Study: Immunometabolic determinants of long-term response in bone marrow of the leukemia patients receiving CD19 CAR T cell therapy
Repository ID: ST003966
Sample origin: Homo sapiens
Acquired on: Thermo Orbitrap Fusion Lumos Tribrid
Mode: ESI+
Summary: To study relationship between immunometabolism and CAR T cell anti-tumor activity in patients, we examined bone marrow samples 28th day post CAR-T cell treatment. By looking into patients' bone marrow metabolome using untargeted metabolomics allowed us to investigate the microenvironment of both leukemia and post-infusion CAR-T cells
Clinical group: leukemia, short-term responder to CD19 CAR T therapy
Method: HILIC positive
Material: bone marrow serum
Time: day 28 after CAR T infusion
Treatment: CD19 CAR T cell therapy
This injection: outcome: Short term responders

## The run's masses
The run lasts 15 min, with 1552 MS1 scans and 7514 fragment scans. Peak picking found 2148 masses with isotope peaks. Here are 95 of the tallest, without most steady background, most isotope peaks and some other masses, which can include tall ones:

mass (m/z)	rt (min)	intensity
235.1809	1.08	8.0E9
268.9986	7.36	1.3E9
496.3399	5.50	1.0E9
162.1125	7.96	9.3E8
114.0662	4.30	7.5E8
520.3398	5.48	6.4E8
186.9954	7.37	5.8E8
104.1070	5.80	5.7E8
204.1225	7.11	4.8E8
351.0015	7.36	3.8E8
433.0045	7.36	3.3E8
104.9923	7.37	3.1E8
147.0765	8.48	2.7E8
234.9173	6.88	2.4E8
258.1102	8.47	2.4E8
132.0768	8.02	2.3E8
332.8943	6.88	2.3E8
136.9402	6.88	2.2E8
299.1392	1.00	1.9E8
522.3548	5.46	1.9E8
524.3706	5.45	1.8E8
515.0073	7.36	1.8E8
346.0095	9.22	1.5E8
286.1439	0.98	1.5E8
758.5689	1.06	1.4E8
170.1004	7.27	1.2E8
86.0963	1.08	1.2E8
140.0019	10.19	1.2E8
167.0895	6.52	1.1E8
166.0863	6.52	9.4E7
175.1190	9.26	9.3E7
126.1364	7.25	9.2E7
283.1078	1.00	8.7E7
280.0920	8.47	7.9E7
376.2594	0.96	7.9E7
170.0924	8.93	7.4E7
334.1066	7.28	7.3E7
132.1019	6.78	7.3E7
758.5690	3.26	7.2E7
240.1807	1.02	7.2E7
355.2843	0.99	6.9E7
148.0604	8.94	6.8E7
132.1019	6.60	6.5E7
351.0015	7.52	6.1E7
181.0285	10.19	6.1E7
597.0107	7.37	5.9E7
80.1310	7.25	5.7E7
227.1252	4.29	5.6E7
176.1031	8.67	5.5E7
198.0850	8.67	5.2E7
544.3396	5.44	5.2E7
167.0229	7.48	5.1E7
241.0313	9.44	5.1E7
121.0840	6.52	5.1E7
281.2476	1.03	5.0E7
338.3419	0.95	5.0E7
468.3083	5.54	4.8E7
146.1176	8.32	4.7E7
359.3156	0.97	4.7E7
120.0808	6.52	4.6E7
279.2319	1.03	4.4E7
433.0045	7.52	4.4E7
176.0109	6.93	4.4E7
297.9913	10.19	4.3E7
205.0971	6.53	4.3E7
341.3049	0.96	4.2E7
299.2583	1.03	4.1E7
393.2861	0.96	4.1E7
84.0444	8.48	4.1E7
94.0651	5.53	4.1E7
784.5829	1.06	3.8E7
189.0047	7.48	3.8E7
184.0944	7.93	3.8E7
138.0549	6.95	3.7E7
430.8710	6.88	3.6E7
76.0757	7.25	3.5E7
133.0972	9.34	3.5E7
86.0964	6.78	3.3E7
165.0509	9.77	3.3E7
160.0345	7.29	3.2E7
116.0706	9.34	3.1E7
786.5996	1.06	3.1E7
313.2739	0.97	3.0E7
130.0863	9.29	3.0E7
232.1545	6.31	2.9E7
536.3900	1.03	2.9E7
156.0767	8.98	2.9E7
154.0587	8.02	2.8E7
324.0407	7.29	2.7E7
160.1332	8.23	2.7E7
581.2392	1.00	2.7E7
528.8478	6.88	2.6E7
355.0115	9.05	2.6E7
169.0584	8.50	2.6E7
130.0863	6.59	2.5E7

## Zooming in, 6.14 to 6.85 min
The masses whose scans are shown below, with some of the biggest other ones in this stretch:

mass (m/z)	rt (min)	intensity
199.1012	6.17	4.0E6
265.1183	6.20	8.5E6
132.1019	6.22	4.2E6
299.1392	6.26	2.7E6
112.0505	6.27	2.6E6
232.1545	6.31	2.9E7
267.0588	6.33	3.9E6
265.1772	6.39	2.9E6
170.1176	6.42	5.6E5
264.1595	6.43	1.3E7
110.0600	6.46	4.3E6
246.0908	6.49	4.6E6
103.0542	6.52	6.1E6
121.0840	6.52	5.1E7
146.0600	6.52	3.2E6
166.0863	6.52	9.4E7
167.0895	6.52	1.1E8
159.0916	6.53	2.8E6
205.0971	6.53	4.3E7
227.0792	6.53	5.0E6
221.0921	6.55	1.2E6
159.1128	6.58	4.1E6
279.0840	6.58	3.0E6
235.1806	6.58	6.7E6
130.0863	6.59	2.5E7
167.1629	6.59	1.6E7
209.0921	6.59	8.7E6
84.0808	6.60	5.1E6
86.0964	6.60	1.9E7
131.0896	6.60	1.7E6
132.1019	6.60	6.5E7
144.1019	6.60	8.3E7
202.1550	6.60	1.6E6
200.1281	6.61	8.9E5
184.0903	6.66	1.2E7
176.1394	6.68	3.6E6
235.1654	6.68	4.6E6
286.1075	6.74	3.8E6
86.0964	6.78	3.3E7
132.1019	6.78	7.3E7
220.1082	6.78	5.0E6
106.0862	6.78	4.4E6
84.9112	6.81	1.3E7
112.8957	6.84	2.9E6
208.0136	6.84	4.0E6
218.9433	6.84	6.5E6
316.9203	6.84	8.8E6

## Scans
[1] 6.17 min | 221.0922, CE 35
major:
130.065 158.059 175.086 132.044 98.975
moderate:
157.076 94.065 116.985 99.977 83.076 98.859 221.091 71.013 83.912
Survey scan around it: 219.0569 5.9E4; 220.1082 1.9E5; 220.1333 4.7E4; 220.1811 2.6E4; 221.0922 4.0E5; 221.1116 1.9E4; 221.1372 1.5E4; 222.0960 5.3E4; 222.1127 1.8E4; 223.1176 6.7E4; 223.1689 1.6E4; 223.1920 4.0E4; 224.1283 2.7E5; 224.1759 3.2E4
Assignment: C11H13N2O3+; most likely C11H12N2O3 as [M+H]+. No structure assigned. (p = 0.98).
Assigned peaks:
  221.091: precursor
  175.086: C10H11N2O+ (CH2O2 lost)
  158.059: C10H8NO+ (CH5NO2 lost)
  157.076: C10H9N2+ (CH2O2 + H2O lost)
  132.044: C8H6NO+ (C3H7NO2 lost)
  130.065: C9H8N+ (C2H5NO3 lost)
  94.065: C6H8N+
  71.013: C3H3O2+
Chance of each structure for C11H12N2O3 [M+H]+:
  Oxindolylalanine, NC(CC1C(=O)Nc2ccccc21)C(=O)O 0.48
  O=C(O)C1CC2c3ccccc3NOC2N1 0.08
  O=C(O)C1CC2(O)c3ccccc3NC2N1 0.03
  none of these 0.41

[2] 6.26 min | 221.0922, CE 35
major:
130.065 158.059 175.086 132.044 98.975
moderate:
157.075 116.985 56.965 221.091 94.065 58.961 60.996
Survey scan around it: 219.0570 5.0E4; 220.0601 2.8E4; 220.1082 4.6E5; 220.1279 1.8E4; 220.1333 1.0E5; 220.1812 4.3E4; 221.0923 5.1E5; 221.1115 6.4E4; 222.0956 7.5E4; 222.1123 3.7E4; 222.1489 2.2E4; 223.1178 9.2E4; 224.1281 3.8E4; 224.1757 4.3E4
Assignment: C11H13N2O3+; most likely C11H12N2O3 as [M+H]+. No structure assigned. (p = 0.98).
Assigned peaks:
  221.091: precursor
  175.086: C10H11N2O+ (CH2O2 lost)
  158.059: C10H8NO+ (CH5NO2 lost)
  157.075: C10H9N2+ (CH2O2 + H2O lost)
  132.044: C8H6NO+ (C3H7NO2 lost)
  130.065: C9H8N+ (C2H5NO3 lost)
  94.065: C6H8N+
Chance of each structure for C11H12N2O3 [M+H]+:
  Oxindolylalanine, NC(CC1C(=O)Nc2ccccc21)C(=O)O 0.48
  O=C(O)C1CC2c3ccccc3NOC2N1 0.08
  O=C(O)C1CC2(O)c3ccccc3NC2N1 0.03
  none of these 0.41

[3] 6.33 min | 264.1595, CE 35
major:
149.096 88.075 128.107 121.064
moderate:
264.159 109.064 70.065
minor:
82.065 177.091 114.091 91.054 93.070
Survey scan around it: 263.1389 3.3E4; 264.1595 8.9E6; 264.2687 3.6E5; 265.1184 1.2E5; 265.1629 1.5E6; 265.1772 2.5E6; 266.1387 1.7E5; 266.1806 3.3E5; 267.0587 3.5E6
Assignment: C15H22NO3+; most likely C15H21NO3 as [M+H]+. No structure assigned. (p = 0.99). Likely class: Organooxygen compounds.
Assigned peaks:
  264.159: precursor
  149.096: C10H13O+
  128.107: C7H14NO+
  121.064: C8H9O+
  109.064: C7H9O+
  88.075: C4H10NO+
  70.065: C4H8N+
Chance of each structure for C15H21NO3 [M+H]+:
  1-(4-methoxyphenyl)-2-methyl-2-morpholin-4-ylpropan-1-one, COc1ccc(C(=O)C(C)(C)N2CCOCC2)cc1 0.49
  1-(3-methoxyphenyl)-2-methyl-2-morpholin-4-ylpropan-1-one, COc1cccc(C(=O)C(C)(C)N2CCOCC2)c1 0.26
  none of these 0.25

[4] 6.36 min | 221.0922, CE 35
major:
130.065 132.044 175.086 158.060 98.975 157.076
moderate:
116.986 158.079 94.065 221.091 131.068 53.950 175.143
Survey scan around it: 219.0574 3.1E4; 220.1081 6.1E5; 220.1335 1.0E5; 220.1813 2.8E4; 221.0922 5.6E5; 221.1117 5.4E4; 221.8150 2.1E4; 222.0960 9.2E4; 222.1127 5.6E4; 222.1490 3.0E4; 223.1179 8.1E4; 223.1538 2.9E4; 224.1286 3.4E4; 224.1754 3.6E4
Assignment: C11H13N2O3+; most likely C11H12N2O3 as [M+H]+. No structure assigned. (p = 0.98).
Assigned peaks:
  221.091: precursor
  175.086: C10H11N2O+ (CH2O2 lost)
  158.060: C10H8NO+ (CH5NO2 lost)
  157.076: C10H9N2+ (CH2O2 + H2O lost)
  132.044: C8H6NO+ (C3H7NO2 lost)
  130.065: C9H8N+ (C2H5NO3 lost)
  94.065: C6H8N+
Chance of each structure for C11H12N2O3 [M+H]+:
  Oxindolylalanine, NC(CC1C(=O)Nc2ccccc21)C(=O)O 0.48
  O=C(O)C1CC2c3ccccc3NOC2N1 0.08
  O=C(O)C1CC2(O)c3ccccc3NC2N1 0.03
  none of these 0.41

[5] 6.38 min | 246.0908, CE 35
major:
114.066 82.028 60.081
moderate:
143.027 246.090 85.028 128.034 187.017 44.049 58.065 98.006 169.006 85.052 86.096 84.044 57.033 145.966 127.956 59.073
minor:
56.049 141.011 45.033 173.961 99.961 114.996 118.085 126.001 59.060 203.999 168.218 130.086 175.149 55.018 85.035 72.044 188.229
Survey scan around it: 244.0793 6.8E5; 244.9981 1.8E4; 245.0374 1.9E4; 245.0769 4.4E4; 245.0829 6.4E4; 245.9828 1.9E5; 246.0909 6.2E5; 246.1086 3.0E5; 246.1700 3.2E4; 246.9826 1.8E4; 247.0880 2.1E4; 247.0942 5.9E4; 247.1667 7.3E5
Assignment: Best ion formula, uncertain: C9H16N3O3S+. (p = 0.54).
Assigned peaks:
  246.090: precursor
  187.017: C6H7N2O3S+ (C3H9N lost)
  169.006: C6H5N2O2S+
  143.027: C5H7N2OS+
  141.011: C5H5N2OS+
  128.034: C5H6NO3+
  114.066: C4H8N3O+
  98.006: C4H4NS+
  86.096: C5H12N+
  85.028: C4H5O2+
  84.044: C4H6NO+
  82.028: C4H4NO+
  60.081: C3H10N+
  58.065: C3H8N+
  57.033: C3H5O+
  56.049: C3H6N+
  45.033: C2H5O+
  44.049: C2H6N+

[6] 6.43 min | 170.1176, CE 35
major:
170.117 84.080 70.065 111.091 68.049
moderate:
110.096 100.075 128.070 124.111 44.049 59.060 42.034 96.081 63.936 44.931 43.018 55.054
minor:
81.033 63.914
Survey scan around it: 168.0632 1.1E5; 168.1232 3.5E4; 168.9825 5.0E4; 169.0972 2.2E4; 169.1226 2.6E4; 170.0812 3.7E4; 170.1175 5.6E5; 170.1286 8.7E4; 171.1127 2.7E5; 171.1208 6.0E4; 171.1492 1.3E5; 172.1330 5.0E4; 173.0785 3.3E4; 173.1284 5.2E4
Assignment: C9H16NO2+; most likely C9H15NO2 as [M+H]+. No structure assigned. (p = 0.75).
Assigned peaks:
  170.117: precursor
  128.070: C6H10NO2+ (C3H6 lost)
  124.111: C8H14N+ (CH2O2 lost)
  110.096: C7H12N+ (C2H4O2 lost)
  100.075: C5H10NO+ (C4H6O lost)
  96.081: C6H10N+ (C3H6O2 lost)
  84.080: C5H10N+ (C4H6O2 lost)
  81.033: C5H5O+ (C4H11NO lost)
  70.065: C4H8N+
  68.049: C4H6N+
  55.054: C4H7+
  44.049: C2H6N+
  43.018: C2H3O+
  42.034: C2H4N+

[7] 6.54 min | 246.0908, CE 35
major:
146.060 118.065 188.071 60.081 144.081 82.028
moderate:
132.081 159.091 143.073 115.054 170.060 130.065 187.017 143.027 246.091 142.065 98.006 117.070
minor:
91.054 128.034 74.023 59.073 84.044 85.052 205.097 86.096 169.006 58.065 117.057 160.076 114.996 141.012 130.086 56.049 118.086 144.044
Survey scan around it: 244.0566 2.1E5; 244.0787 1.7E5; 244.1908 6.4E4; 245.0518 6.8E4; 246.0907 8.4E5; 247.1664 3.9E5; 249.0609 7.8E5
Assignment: Ion formula C9H16N3O3S+; adduct and structure open. (p = 0.97). Likely class: Carboxylic acids and derivatives. A better scan would help confirm this.
Assigned peaks:
  246.091: precursor
  187.017: C6H7N2O3S+ (C3H9N lost)
  170.060: C3H12N3O3S+ (C6H4 lost)
  146.060: C9H8NO+
  143.027: C5H7N2OS+
  132.081: C9H10N+
  130.065: C9H8N+
  128.034: C5H6NO3+
  118.065: C8H8N+
  98.006: C4H4NS+
  91.054: C7H7+
  84.044: C4H6NO+
  82.028: C4H4NO+
  74.023: C2H4NO2+
  60.081: C3H10N+
Chance of each structure for C9H15N3O3S [M+H]+:
  C[N+](C)(C)C(CC1NC(=S)NC1=O)C(=O)[O-] (in silico) 0.07
  C[N+](C)(C)C(C(=O)[O-])C(O)c1c[nH]c(=S)[nH]1 0.05
  none of these 0.88

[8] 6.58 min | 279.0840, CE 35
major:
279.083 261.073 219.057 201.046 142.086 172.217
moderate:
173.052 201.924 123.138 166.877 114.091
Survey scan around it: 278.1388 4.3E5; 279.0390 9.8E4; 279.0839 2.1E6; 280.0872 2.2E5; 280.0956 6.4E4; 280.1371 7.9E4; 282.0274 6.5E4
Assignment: Mass differences fit H2O to 261.073. Fragments with one fitting formula: 142.086 C7H12NO2+, 114.091 C6H12NO+.

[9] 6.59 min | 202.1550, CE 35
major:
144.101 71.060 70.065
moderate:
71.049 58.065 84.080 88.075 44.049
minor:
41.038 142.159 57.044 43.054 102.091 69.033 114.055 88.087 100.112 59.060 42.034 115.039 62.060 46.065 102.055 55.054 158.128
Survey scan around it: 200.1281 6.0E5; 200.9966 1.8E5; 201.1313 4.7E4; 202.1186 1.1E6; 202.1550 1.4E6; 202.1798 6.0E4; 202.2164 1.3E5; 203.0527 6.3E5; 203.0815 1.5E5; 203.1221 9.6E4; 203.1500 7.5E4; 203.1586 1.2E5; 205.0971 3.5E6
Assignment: C9H20N3O2+; most likely C9H19N3O2 as [M+H]+. No structure assigned. (p = 0.82).
Assigned peaks:
  144.101: C7H14NO2+ (C2H6N2 lost)
  88.075: C4H10NO+
  84.080: C5H10N+
  71.060: C3H7N2+
  71.049: C4H7O+
  70.065: C4H8N+
  58.065: C3H8N+
  44.049: C2H6N+
  41.038: C3H5+

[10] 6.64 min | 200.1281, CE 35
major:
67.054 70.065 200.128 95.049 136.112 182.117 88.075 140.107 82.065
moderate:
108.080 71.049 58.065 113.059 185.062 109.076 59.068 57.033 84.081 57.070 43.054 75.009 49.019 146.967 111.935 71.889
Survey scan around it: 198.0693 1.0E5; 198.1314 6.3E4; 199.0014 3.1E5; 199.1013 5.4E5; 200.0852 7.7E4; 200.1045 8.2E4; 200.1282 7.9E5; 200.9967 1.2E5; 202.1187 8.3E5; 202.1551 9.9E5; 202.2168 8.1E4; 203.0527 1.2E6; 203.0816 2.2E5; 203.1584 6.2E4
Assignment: Ion formula C10H18NO3+; adduct and structure open. (p = 1.00).
Assigned peaks:
  200.128: precursor
  182.117: C10H16NO2+ (H2O lost)
  140.107: C8H14NO+ (C2H4O2 lost)
  136.112: C9H14N+ (CH2O2 + H2O lost)
  113.059: C6H9O2+ (C4H9NO lost)
  108.080: C7H10N+ (C3H8O3 lost)
  95.049: C6H7O+
  88.075: C4H10NO+
  84.081: C5H10N+
  82.065: C5H8N+
  71.049: C4H7O+
  70.065: C4H8N+
  67.054: C5H7+
  58.065: C3H8N+
  57.070: C4H9+
  57.033: C3H5O+
  43.054: C3H7+

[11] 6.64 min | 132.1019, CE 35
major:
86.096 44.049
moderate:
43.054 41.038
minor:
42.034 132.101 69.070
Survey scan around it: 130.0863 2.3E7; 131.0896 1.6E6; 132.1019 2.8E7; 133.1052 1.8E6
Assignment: C6H13NO2, [M+H]+: Leucine or an isomer (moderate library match). CC(C)CC(N)C(=O)O The isomer Norleucine (CCCCC(N)C(=O)O) fits about as well. (Carboxylic acids and derivatives).
Assigned peaks:
  132.101: precursor
  86.096: C5H12N+ (CH2O2 lost)
  69.070: C5H9+ (CH5NO2 lost)
  44.049: C2H6N+ (C4H8O2 lost)
  43.054: C3H7+ (C3H7NO2 lost)
  41.038: C3H5+ (C3H9NO2 lost)

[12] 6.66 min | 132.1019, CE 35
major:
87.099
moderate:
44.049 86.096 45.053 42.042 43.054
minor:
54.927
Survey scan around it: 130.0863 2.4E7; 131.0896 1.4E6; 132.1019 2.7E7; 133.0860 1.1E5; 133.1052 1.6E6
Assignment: Ion formula C6H14NO2+; adduct and structure open. Much of the strong signal is not assigned to this ion.

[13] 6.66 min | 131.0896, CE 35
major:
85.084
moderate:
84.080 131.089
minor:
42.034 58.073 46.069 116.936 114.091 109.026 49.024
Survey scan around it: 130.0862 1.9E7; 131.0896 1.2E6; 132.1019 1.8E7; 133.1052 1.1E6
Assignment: Ion formula C6H12NO2+; adduct and structure open. What was isolated is the M+1 isotope of that ion.

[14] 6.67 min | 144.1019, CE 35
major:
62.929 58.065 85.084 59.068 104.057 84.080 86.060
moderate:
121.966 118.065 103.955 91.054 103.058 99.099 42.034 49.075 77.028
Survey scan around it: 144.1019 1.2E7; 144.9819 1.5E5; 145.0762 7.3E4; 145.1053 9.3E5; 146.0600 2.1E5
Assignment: Best ion formula, uncertain: C7H14NO2+. Possibly formed in the source. Much of the strong signal is not assigned to this ion.

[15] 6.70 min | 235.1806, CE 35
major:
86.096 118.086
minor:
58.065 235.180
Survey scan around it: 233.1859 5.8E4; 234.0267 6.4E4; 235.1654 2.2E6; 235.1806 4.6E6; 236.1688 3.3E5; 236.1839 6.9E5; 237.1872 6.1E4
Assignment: C14H23N2O+; most likely C14H22N2O as [M+H]+. No structure assigned. (p = 0.99).
Assigned peaks:
  235.180: precursor
  86.096: C5H12N+
  58.065: C3H8N+

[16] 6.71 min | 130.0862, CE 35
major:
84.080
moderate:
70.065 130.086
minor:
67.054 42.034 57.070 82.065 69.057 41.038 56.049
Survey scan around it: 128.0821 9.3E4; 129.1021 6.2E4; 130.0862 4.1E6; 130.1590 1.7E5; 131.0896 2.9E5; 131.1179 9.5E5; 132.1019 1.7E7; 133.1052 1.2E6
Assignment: C6H12NO2+; most likely C6H11NO2 as [M+H]+. No structure assigned. (p = 0.97). Likely class: Carboxylic acids and derivatives.
Assigned peaks:
  130.086: precursor
  84.080: C5H10N+ (CH2O2 lost)
  70.065: C4H8N+ (C2H4O2 lost)
Chance of each structure for C6H11NO2 [M+H]+:
  Pipecolic acid, O=C(O)C1CCCCN1 0.39
  none of these 0.61

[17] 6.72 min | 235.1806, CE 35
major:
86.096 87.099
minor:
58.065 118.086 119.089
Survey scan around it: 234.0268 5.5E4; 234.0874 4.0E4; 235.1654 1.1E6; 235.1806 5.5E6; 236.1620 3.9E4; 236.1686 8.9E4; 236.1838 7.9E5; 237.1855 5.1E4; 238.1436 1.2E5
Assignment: C14H23N2O+; most likely C14H22N2O as [M+H]+. No structure assigned. (p = 0.99). Likely class: Benzene and substituted derivatives.
Assigned peaks:
  86.096: C5H12N+
  58.065: C3H8N+

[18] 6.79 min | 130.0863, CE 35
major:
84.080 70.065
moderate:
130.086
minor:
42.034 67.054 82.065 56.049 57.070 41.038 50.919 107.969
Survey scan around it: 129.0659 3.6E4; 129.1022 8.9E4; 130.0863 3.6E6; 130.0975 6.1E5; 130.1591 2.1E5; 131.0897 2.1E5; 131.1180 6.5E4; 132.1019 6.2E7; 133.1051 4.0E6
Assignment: C6H12NO2+; most likely C6H11NO2 as [M+H]+. No structure assigned. (p = 0.96). Likely class: Carboxylic acids and derivatives.
Assigned peaks:
  130.086: precursor
  84.080: C5H10N+ (CH2O2 lost)
  70.065: C4H8N+ (C2H4O2 lost)
Chance of each structure for C6H11NO2 [M+H]+:
  Pipecolic acid, O=C(O)C1CCCCN1 0.39
  none of these 0.61

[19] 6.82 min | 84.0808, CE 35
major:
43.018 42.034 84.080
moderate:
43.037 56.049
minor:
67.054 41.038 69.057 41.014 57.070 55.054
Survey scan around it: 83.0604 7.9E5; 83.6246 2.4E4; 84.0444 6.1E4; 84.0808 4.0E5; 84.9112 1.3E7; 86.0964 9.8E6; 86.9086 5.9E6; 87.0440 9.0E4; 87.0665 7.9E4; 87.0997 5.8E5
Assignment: Comes out with scan 16, whose fragments include this mass, so it may be a piece formed before the scan. Without that clue: Best ion formula, uncertain: C5H10N+. Much of the strong signal is not assigned to this ion.

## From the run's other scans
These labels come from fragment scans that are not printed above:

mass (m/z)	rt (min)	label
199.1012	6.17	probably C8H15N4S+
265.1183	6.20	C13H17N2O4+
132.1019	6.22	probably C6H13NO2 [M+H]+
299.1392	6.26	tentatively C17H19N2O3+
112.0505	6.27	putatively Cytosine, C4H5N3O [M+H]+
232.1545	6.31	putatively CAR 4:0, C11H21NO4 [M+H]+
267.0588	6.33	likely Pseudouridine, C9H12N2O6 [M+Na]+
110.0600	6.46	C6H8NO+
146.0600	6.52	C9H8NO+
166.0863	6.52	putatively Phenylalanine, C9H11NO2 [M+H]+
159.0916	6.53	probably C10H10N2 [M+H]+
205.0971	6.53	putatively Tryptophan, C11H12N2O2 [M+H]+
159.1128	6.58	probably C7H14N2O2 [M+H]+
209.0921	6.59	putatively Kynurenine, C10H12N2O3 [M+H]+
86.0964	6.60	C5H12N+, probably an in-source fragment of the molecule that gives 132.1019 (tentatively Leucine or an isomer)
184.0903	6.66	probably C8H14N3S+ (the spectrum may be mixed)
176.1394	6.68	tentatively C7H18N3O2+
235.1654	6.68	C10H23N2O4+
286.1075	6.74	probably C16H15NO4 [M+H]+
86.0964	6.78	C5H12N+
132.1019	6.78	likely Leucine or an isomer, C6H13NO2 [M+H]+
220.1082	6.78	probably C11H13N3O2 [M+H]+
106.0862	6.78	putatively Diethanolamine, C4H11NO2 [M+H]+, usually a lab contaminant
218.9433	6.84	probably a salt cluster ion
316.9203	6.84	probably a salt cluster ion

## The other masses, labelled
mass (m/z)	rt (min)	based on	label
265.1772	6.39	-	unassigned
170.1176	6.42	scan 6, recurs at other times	probably C9H15NO2 [M+H]+ (perhaps background, or a peak's tail)
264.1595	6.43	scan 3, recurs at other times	probably C15H21NO3 [M+H]+ (perhaps background, or a peak's tail)
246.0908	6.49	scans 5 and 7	tentatively C9H16N3O3S+
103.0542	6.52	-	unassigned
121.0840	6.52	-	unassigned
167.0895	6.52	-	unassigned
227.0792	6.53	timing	probably [M+Na]+ of the molecule that gives 205.0971 (putatively Tryptophan)
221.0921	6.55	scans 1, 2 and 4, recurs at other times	probably C11H12N2O3 [M+H]+ (perhaps background, or a peak's tail)
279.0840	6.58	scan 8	unassigned
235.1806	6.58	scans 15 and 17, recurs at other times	probably C14H22N2O [M+H]+ (perhaps background, or a peak's tail)
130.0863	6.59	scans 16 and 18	probably C6H11NO2 [M+H]+
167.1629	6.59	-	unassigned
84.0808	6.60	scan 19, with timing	C5H10N+, probably an in-source fragment of the molecule that gives 130.0863 (C6H11NO2)
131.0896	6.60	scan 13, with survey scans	probably an isotope peak of 130.0863
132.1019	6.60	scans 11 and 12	tentatively Leucine or an isomer, C6H13NO2 [M+H]+
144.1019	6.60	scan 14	tentatively C7H14NO2+ (the spectrum may be mixed)
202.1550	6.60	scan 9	probably C9H19N3O2 [M+H]+
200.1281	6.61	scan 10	C10H18NO3+
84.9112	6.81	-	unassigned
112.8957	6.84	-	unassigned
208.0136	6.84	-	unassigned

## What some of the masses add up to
- At 6.53 min, 2 masses probably come from one molecule, putatively Tryptophan (C11H12N2O2): 205.0971 [M+H]+ and 227.0792 [M+Na]+.
- At 6.59 min, 2 masses probably come from one molecule, C6H11NO2: 130.0863 [M+H]+ and 84.0808 fragment.
- At 6.60 min, 2 masses probably come from one molecule, tentatively Leucine or an isomer (C6H13NO2): 132.1019 [M+H]+ and 86.0964 fragment.